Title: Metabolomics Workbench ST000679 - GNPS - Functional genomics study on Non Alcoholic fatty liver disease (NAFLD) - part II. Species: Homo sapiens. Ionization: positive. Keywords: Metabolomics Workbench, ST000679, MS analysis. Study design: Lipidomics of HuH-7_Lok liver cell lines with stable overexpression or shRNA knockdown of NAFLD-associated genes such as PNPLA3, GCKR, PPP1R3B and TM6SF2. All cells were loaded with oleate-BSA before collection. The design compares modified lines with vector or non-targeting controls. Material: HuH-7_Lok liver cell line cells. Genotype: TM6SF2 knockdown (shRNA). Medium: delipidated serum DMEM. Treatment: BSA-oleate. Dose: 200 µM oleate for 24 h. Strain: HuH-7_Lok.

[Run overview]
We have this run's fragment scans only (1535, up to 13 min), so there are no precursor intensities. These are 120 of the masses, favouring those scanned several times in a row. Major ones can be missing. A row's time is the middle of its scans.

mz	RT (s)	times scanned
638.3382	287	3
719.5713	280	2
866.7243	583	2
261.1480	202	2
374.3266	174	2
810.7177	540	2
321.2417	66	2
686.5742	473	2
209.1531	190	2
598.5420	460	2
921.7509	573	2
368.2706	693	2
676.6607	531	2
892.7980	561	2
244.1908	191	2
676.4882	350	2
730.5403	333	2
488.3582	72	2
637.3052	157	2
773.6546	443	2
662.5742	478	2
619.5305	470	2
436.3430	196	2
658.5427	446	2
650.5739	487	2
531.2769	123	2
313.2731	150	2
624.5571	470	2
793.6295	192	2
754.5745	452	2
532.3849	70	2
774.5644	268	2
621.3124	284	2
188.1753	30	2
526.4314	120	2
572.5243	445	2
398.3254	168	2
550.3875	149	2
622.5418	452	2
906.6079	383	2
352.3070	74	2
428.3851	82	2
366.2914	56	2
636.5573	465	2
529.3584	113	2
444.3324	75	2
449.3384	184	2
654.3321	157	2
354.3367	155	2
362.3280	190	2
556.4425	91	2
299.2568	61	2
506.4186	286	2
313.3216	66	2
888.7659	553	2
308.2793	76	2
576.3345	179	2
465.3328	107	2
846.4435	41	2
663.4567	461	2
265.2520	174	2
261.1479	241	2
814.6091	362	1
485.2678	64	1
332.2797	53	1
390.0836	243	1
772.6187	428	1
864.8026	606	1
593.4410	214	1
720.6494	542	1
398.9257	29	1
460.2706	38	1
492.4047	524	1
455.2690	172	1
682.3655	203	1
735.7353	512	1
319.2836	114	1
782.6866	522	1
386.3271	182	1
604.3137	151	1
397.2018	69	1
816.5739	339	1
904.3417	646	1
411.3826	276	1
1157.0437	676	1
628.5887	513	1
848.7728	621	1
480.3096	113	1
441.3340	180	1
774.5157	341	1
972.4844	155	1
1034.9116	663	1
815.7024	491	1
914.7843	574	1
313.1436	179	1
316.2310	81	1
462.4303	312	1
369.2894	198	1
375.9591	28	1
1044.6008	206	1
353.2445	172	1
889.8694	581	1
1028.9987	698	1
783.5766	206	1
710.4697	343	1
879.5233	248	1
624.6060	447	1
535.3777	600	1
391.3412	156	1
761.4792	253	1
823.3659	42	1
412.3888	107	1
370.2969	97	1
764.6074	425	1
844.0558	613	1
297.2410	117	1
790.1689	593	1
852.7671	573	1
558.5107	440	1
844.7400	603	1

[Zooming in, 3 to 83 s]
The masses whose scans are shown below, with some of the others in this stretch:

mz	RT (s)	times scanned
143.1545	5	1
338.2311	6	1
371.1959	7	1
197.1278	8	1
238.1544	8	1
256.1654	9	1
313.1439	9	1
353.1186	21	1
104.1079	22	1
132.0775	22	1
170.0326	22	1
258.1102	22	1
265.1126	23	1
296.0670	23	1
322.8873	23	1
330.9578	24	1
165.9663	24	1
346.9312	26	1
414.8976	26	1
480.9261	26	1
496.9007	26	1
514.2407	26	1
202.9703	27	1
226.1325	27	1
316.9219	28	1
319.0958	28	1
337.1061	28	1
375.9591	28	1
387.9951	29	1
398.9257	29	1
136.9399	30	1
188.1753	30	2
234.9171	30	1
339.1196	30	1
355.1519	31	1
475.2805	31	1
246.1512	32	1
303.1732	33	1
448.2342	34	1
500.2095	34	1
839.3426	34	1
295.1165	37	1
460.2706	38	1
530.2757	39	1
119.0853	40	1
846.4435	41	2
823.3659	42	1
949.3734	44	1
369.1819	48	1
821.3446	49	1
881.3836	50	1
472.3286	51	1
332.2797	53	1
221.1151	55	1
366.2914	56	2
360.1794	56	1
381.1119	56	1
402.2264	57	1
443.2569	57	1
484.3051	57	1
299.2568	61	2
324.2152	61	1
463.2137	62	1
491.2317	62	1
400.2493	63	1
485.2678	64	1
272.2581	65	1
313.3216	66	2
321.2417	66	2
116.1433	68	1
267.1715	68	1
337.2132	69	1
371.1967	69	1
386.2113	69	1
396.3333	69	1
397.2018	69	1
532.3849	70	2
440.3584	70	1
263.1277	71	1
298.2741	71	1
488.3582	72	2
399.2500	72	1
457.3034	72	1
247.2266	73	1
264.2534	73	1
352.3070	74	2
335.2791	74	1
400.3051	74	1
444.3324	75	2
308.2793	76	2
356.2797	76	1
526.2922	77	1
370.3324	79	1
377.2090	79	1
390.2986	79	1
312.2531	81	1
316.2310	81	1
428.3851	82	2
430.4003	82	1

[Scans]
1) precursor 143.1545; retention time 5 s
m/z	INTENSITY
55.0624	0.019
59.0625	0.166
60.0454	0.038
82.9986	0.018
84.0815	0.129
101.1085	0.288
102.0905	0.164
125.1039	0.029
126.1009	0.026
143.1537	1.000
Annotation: Best ion formula, uncertain: C8H19N2+. Another ion of the same compound would help confirm this.

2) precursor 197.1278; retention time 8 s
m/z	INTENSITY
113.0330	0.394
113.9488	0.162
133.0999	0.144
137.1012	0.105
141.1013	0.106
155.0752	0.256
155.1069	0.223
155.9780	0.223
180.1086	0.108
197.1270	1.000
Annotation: Fragments with one fitting formula: 155.1069 C9H15O2+.

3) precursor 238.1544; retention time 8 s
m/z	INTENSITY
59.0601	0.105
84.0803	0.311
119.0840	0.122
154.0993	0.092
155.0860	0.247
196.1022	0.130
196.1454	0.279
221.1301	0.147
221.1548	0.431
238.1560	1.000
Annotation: Best ion formula, uncertain: C12H20N3O2+. Another ion of the same compound would help confirm this.

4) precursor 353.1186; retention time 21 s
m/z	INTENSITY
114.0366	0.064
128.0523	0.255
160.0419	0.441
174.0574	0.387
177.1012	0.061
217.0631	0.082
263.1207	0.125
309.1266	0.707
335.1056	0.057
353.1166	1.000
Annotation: [M+H]+ of C16H20N2O5S; best candidate, uncertain: Benzylpenicilloic acid, CC1(C)SC(C(NC(=O)Cc2ccccc2)C(=O)O)NC1C(=O)O. Estimated probability 0.70. Class: Carboxylic acids and derivatives.
Possible structures for C16H20N2O5S [M+H]+ (probability): Benzylpenicilloic acid, CC1(C)SC(C(NC(=O)Cc2ccccc2)C(=O)O)NC1C(=O)O (0.70); CC1(C)C(C(=O)O)N2C(=O)C(NC(=O)Cc3ccccc3)C2[SH]1O (0.07); none of these (0.23)
Annotated peaks: 353.1166: precursor; 335.1056: C16H19N2O4S+; 309.1266: C15H21N2O3S+; 263.1207: C14H19N2OS+; 217.0631: C8H13N2O3S+; 177.1012: C10H13N2O+; 174.0574: C7H12NO2S+; 160.0419: C6H10NO2S+; 128.0523: C6H10NS+; 114.0366: C5H8NS+

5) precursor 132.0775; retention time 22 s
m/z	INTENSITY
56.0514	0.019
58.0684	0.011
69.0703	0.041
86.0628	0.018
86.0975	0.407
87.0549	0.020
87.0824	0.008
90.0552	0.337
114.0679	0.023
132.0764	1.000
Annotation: Ion formula C4H10N3O2+; adduct and structure open.

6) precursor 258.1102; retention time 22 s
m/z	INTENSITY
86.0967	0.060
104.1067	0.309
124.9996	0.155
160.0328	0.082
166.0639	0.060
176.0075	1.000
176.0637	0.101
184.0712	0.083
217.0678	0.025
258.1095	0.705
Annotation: Ion formula C8H21NO6P+; adduct and structure open.

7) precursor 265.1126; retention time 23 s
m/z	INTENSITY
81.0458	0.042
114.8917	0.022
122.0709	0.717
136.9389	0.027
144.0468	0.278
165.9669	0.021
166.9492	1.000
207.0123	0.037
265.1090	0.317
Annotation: Ion formula C12H17N4OS+; adduct and structure open.

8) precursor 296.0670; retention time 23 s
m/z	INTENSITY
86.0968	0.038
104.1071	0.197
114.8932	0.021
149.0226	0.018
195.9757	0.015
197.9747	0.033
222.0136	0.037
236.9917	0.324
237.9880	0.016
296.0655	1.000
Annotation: Likely Glycero-3-phosphocholine, C[N+](C)(C)CCOP(=O)([O-])OCC(O)CO (C8H20NO6P, [M+K]+). Estimated probability 0.82. Class: Glycerophospholipids. This scan alone may not settle the call.
Possible structures for C8H20NO6P [M+K]+ (probability): Glycero-3-phosphocholine, C[N+](C)(C)CCOP(=O)([O-])OCC(O)CO (0.82); none of these (0.18)
Annotated peaks: 296.0655: precursor; 237.9880: C4H10KNO6P+; 236.9917: C5H11KO6P+ from *CCOP(=O)([O-])OCC(O)CO; 104.1071: C5H14NO+ choline; 86.0968: C5H12N+

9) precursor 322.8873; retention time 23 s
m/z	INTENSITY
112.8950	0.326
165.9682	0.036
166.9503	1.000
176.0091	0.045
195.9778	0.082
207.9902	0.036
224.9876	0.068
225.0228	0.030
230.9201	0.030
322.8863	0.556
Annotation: Reads as inorganic or metal-containing ion. Estimated probability 0.80.

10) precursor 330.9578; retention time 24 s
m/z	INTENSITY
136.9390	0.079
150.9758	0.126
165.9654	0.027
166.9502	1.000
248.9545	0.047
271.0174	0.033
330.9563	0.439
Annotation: Reads as inorganic or metal-containing ion. Estimated probability 0.80.

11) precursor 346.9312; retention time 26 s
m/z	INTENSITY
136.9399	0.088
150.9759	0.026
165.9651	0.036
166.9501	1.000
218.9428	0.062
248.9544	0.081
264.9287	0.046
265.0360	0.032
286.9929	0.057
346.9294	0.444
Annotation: Reads as inorganic or metal-containing ion. Estimated probability 0.80.

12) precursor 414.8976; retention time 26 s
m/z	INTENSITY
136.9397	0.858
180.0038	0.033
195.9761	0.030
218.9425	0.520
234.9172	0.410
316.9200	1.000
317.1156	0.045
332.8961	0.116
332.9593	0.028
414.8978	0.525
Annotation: Reads as inorganic or metal-containing ion. Estimated probability 0.80.

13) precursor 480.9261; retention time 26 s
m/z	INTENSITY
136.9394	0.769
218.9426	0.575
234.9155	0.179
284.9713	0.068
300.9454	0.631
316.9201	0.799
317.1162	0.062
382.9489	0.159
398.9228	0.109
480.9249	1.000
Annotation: Reads as inorganic or metal-containing ion. Estimated probability 0.80.

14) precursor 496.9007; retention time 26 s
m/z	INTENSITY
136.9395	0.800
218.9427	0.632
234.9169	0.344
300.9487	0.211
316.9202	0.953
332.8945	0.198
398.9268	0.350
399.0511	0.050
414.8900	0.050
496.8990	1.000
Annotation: Reads as inorganic or metal-containing ion. Estimated probability 0.80.

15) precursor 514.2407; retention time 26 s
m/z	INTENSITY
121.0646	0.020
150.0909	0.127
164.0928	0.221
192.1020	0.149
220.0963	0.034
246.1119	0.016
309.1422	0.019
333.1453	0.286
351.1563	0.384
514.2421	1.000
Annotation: Likely N-Acetylpuromycin, COc1ccc(CC(NC(C)=O)C(=O)NC2C(CO)OC(n3cnc4c(N(C)C)ncnc43)C2O)cc1 (C24H31N7O6, [M+H]+). Estimated probability 0.77. Class: Purine nucleosides.
Possible structures for C24H31N7O6 [M+H]+ (probability): N-Acetylpuromycin, COc1ccc(CC(NC(C)=O)C(=O)NC2C(CO)OC(n3cnc4c(N(C)C)ncnc43)C2O)cc1 (0.77); none of these (0.23)
Annotated peaks: 514.2421: precursor; 246.1119: C14H16NO3+; 220.0963: C12H14NO3+ from *C(=O)C(Cc1ccc(OC)cc1)NC(C)=O; 192.1020: C11H14NO2+ from *C(Cc1ccc(OC)cc1)NC(C)=O; 164.0928: C7H10N5+ from *n1cnc2c(N(C)C)ncnc21; 150.0909: C9H12NO+; 121.0646: C8H9O+ methoxybenzyl

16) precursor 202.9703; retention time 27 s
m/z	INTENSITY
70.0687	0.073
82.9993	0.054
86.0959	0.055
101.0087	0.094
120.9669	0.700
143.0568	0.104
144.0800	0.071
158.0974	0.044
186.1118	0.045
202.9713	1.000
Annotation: Probably not a sample metabolite as such: salt cluster ion, C2H6O6PNa2+. This scan alone may not settle the call. Estimated probability 0.95.

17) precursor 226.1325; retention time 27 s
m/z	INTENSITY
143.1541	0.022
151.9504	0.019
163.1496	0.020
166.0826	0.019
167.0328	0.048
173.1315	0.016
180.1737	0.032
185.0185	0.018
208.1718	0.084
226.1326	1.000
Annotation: Ion formula C9H21KN3O+; adduct and structure open. Another ion of the same compound would help confirm this.

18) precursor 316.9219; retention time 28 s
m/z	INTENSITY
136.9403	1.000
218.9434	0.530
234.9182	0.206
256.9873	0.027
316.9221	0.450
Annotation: Probably not a sample metabolite as such: salt cluster ion, C4H9O8PNaK2+. Estimated probability 0.97.

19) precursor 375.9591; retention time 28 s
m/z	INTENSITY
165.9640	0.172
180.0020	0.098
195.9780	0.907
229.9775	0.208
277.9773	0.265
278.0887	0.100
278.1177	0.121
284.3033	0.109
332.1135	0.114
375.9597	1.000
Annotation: Reads as inorganic or metal-containing ion. Estimated probability 0.80.

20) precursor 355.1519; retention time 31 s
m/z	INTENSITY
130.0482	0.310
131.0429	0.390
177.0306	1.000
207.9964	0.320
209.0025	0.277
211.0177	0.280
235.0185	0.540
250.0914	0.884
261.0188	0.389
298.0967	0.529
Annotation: Unassigned.

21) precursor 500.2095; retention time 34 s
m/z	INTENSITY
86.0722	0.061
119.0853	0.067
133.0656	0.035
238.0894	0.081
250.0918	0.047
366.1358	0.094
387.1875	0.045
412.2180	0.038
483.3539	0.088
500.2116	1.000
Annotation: Fragments with one fitting formula: 119.0853 C9H11+.

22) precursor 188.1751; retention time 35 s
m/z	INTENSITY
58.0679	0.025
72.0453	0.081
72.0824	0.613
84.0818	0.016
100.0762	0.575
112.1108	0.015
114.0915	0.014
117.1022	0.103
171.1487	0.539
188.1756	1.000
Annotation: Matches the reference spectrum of N1-Acetylspermidine. Formula C9H21N3O, ion [M+H]+, structure CC(=O)NCCCNCCCCN. (Carboximidic acids and derivatives).
Annotated peaks: 188.1756: precursor; 171.1487: C9H19N2O+; 117.1022: C5H13N2O+ from *NCCCNC(C)=O; 114.0915: C6H12NO+; 100.0762: C5H10NO+ from *CCCNC(C)=O

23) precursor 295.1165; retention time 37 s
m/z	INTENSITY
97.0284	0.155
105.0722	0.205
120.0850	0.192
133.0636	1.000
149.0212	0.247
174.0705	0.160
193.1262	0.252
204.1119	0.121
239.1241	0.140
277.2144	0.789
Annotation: Losses from the precursor: C6H10O5 to 133.0636.

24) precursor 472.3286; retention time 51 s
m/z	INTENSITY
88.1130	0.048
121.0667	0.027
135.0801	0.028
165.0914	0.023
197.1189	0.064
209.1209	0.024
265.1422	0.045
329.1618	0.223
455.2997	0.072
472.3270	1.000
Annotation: Losses from the precursor: NH3 to 455.2997.

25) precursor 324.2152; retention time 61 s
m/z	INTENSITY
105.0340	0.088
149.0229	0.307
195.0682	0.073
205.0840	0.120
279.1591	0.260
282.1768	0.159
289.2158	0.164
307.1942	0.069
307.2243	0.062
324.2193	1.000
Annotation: Unknown.

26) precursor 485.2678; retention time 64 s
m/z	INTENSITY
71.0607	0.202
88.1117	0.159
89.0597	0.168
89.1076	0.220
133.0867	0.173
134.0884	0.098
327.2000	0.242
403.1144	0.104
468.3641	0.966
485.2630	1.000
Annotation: Fragments with one fitting formula: 133.0867 C6H13O3+, 89.1076 C4H13N2+, 89.0597 C4H9O2+, 88.1117 C5H14N+, 71.0607 C3H7N2+. Often a marker: 133.0867 (polyethylene glycol unit), 89.0597 (polyethylene glycol unit); isomers are possible.

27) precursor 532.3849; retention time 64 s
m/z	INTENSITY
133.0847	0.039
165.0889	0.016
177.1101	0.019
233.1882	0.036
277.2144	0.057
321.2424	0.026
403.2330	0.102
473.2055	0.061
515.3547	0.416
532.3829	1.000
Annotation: Likely CC(C)(C)CC(C)(C)c1ccc(OCCOCCOCCOCCOCCOCCOCCO)cc1 (C28H50O8, [M+NH4]+). Estimated probability 0.73. Class: Benzene and substituted derivatives.
Possible structures for C28H50O8 [M+NH4]+ (probability): CC(C)(C)CC(C)(C)c1ccc(OCCOCCOCCOCCOCCOCCOCCO)cc1 (0.73); CCCCCC(C)(C)c1ccc(OCCOCCOCCOCCOCCOCCOCCO)cc1 (0.03); none of these (0.24)
Annotated peaks: 532.3829: precursor; 515.3547: C28H51O8+; 403.2330: C20H35O8+ from *c1ccc(OCCOCCOCCOCCOCCOCCOCCO)cc1; 277.2144: C18H29O2+ from *CCOCCOc1ccc(C(C)(C)CC(C)(C)C)cc1

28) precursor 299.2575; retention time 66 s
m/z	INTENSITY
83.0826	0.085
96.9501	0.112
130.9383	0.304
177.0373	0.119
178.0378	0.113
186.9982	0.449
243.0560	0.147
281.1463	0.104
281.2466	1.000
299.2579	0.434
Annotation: Best ion formula, uncertain: C18H35O3+. May be an in-source fragment.

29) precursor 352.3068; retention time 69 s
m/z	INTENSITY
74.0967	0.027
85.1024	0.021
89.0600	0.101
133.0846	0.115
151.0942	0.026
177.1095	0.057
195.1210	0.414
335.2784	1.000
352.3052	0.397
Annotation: Best ion formula, uncertain: C18H42NO5+. Another ion of the same compound would help confirm this. Estimated probability 0.84.
Annotated peaks: 352.3052: precursor; 335.2784: C18H39O5+

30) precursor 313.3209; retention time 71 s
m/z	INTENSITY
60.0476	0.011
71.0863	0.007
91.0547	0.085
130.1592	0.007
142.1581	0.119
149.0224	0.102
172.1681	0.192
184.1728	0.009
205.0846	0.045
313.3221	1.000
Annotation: Likely formula C19H40N2O ([M+H]+, ion C19H41N2O+).

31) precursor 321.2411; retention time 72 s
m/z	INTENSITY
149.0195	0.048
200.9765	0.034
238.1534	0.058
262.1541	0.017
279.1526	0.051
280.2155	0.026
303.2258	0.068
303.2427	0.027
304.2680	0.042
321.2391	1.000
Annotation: Best ion formula, uncertain: C18H34NaO3+. Another ion of the same compound would help confirm this.

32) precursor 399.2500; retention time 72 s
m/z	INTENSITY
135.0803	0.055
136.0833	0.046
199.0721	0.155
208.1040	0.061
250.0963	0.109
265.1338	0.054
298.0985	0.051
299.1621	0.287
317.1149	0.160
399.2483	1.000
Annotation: Likely Tri(butoxyethyl)phosphate, CCCCOCCOP(=O)(OCCOCCCC)OCCOCCCC (C18H39O7P, [M+H]+).

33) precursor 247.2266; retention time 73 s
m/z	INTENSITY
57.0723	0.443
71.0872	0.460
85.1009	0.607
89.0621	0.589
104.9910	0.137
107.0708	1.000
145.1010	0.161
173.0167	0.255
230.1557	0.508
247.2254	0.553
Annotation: Best ion formula, uncertain: C14H31O3+. This scan alone may not settle the call.

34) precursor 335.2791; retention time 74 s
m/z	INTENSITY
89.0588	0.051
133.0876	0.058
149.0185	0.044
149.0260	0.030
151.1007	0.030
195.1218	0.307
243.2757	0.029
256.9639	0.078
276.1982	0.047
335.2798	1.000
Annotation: Best ion formula, uncertain: C18H39O5+. Estimated probability 0.68.
Possible structures for C18H38O5 [M+H]+ (probability): 2-[2-[2-(2-decoxyethoxy)ethoxy]ethoxy]ethanol, CCCCCCCCCCOCCOCCOCCOCCO (0.45); none of these (0.55)
Annotated peaks: 335.2798: precursor; 195.1218: C8H19O5+

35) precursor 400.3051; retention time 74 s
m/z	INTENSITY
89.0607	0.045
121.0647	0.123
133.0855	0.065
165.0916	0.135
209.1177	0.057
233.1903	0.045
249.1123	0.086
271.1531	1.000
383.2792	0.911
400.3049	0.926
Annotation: [M+NH4]+ of C22H38O5; best candidate, uncertain: Triton X-45(n=4), CC(C)(C)CC(C)(C)c1ccc(OCCOCCOCCOCCO)cc1. Estimated probability 0.69. Class: Benzene and substituted derivatives.
Possible structures for C22H38O5 [M+NH4]+ (probability): Triton X-45(n=4), CC(C)(C)CC(C)(C)c1ccc(OCCOCCOCCOCCO)cc1 (0.69); CCCCCC(C)(C)c1ccc(OCCOCCOCCOCCO)cc1 (0.03); none of these (0.28)
Annotated peaks: 400.3049: precursor; 383.2792: C22H39O5+; 271.1531: C14H23O5+; 209.1177: C12H17O3+; 165.0916: C10H13O2+; 121.0647: C8H9O+

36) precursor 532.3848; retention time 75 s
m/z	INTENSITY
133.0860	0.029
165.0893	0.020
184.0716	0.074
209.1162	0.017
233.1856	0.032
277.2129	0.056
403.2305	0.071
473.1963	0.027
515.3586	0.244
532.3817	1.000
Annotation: Losses from the precursor: NH3 to 515.3586. Fragments with one fitting formula: 133.0860 C6H13O3+.

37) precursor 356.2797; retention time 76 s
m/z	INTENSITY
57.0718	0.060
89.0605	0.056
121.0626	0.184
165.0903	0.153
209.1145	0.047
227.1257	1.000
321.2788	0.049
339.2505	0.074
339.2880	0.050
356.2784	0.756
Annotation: Ion formula C20H38NO4+; adduct and structure open. This scan alone may not settle the call.

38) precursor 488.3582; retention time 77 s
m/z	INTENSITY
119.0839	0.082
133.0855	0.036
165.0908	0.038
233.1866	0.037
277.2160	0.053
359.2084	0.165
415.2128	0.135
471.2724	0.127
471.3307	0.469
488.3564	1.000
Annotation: Ion formula C26H50NO7+; adduct and structure open. This scan alone may not settle the call.

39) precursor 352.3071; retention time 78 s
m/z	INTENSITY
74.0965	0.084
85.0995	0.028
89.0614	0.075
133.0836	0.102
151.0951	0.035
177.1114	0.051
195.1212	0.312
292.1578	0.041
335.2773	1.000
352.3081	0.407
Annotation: Best ion formula, uncertain: C18H42NO5+. Another ion of the same compound would help confirm this. Estimated probability 0.61.
Annotated peaks: 352.3081: precursor; 335.2773: C18H39O5+

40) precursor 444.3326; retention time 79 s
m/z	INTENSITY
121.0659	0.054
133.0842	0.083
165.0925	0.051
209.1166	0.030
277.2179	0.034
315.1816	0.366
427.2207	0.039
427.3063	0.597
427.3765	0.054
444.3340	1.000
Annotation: Likely CC(C)(C)CC(C)(C)c1ccc(OCCOCCOCCOCCOCCO)cc1 (C24H42O6, [M+NH4]+). Estimated probability 0.72. Class: Benzene and substituted derivatives. This scan alone may not settle the call.
Possible structures for C24H42O6 [M+NH4]+ (probability): CC(C)(C)CC(C)(C)c1ccc(OCCOCCOCCOCCOCCO)cc1 (0.72); none of these (0.28)
Annotated peaks: 444.3340: precursor; 427.3063: C24H43O6+; 315.1816: C16H27O6+ from *c1ccc(OCCOCCOCCOCCOCCO)cc1; 209.1166: C12H17O3+

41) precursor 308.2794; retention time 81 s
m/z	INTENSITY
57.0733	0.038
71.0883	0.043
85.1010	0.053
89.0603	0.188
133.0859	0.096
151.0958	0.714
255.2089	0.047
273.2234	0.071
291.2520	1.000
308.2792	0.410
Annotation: Best ion formula, uncertain: C16H38NO4+. Estimated probability 0.69.
Possible structures for C16H34O4 [M+NH4]+ (probability): 2-[2-(2-decoxyethoxy)ethoxy]ethanol, CCCCCCCCCCOCCOCCOCCO (0.20); 2-[2-[2-(3-methylnonoxy)ethoxy]ethoxy]ethanol, CCCCCCC(C)CCOCCOCCOCCO (0.04); 2-[2-[2-(8-methylnonoxy)ethoxy]ethoxy]ethanol, CC(C)CCCCCCCOCCOCCOCCO (0.04); 2-[2-[2-(2-methylnonoxy)ethoxy]ethoxy]ethanol, CCCCCCCC(C)COCCOCCOCCO (0.03); none of these (0.69)
Annotated peaks: 308.2792: precursor; 291.2520: C16H35O4+; 151.0958: C6H15O4+; 85.1010: C6H13+

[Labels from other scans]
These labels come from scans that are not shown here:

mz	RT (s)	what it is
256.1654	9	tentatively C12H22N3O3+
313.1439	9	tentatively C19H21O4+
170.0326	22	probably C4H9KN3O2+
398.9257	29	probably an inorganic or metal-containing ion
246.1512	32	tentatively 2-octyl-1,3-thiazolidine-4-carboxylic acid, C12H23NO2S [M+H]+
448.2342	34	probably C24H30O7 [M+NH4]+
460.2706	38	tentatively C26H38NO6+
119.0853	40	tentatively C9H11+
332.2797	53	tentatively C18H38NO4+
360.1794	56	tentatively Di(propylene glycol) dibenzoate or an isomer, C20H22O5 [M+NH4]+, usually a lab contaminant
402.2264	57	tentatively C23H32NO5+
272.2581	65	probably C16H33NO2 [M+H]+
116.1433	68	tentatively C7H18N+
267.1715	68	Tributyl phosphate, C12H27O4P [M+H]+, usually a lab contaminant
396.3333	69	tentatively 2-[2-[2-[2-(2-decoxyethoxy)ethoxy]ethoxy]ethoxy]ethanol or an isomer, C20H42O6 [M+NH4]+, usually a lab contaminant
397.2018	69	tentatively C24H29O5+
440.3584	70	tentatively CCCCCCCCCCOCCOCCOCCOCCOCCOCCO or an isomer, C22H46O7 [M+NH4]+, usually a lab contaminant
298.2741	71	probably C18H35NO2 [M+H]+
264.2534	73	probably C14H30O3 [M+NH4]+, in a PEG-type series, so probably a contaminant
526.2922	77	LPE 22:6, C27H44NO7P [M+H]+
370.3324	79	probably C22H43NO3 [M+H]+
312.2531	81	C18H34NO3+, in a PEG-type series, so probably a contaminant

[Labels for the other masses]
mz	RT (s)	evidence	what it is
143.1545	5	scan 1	tentatively C8H19N2+
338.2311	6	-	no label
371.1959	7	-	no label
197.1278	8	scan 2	no label
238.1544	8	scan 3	tentatively C12H20N3O2+
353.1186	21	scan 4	tentatively Benzylpenicilloic acid, C16H20N2O5S [M+H]+
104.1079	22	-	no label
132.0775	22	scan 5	probably C4H10N3O2+
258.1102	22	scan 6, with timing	probably [M+H]+ of the molecule that gives 296.0670 (likely Glycero-3-phosphocholine)
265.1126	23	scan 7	probably C12H17N4OS+
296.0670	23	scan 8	likely Glycero-3-phosphocholine, C8H20NO6P [M+K]+
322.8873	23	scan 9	probably an inorganic or metal-containing ion
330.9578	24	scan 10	probably an inorganic or metal-containing ion
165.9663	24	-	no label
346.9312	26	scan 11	probably an inorganic or metal-containing ion
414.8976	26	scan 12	probably an inorganic or metal-containing ion
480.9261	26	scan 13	probably an inorganic or metal-containing ion
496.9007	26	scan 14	probably an inorganic or metal-containing ion
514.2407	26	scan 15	likely N-Acetylpuromycin, C24H31N7O6 [M+H]+
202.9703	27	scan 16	probably a salt cluster ion
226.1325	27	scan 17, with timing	probably [M+K]+ of the molecule that gives 188.1753 (putatively N1-Acetylspermidine)
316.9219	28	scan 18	probably a salt cluster ion
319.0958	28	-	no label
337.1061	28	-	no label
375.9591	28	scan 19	probably an inorganic or metal-containing ion
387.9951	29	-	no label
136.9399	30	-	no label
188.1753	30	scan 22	putatively N1-Acetylspermidine, C9H21N3O [M+H]+
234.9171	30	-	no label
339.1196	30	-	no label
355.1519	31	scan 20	no label
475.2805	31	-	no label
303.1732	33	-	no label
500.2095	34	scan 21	no label
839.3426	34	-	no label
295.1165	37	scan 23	no label
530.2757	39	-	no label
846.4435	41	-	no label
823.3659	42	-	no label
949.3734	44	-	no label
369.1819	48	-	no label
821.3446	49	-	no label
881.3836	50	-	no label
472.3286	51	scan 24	no label
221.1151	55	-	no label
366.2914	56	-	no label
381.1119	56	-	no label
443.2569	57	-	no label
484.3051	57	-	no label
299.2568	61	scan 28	tentatively C18H35O3+
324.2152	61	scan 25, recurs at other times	no label (perhaps background, or a peak's tail)
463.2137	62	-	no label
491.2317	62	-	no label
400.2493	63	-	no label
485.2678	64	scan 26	no label
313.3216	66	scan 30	probably C19H40N2O [M+H]+
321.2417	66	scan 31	tentatively C18H34NaO3+
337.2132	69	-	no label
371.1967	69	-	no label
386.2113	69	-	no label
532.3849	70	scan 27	likely CC(C)(C)CC(C)(C)c1ccc(OCCOCCOCCOCCOCCOCCOCCO)cc1, C28H50O8 [M+NH4]+, usually a lab contaminant
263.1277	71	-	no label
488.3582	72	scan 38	probably C26H50NO7+, in a PEG-type series, so probably a contaminant
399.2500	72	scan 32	likely Tri(butoxyethyl)phosphate, C18H39O7P [M+H]+, usually a lab contaminant
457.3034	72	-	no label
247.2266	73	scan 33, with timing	probably [M+H]+ of the molecule that gives 264.2534 (C14H30O3), in a PEG-type series, so probably a contaminant
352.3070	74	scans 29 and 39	tentatively C18H42NO5+, in a PEG-type series, so probably a contaminant
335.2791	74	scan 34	tentatively C18H39O5+
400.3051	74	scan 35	tentatively Triton X-45(n=4), C22H38O5 [M+NH4]+, usually a lab contaminant
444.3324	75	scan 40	likely CC(C)(C)CC(C)(C)c1ccc(OCCOCCOCCOCCOCCO)cc1, C24H42O6 [M+NH4]+, usually a lab contaminant
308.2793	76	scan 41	tentatively C16H38NO4+, in a PEG-type series, so probably a contaminant
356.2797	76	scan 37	probably C20H38NO4+, in a PEG-type series, so probably a contaminant
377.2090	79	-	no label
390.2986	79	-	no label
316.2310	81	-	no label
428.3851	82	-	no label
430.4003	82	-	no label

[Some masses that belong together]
- At 23 s, 2 masses probably come from one molecule, likely Glycero-3-phosphocholine (C8H20NO6P): 296.0670 [M+K]+ and 258.1102 [M+H]+.
- At 30 s, 2 masses probably come from one molecule, putatively N1-Acetylspermidine (C9H21N3O): 188.1753 [M+H]+ and 226.1325 [M+K]+.
- At 73 s, 2 masses probably come from one molecule, C14H30O3, in a PEG-type series, so probably a contaminant: 264.2534 [M+NH4]+ and 247.2266 [M+H]+.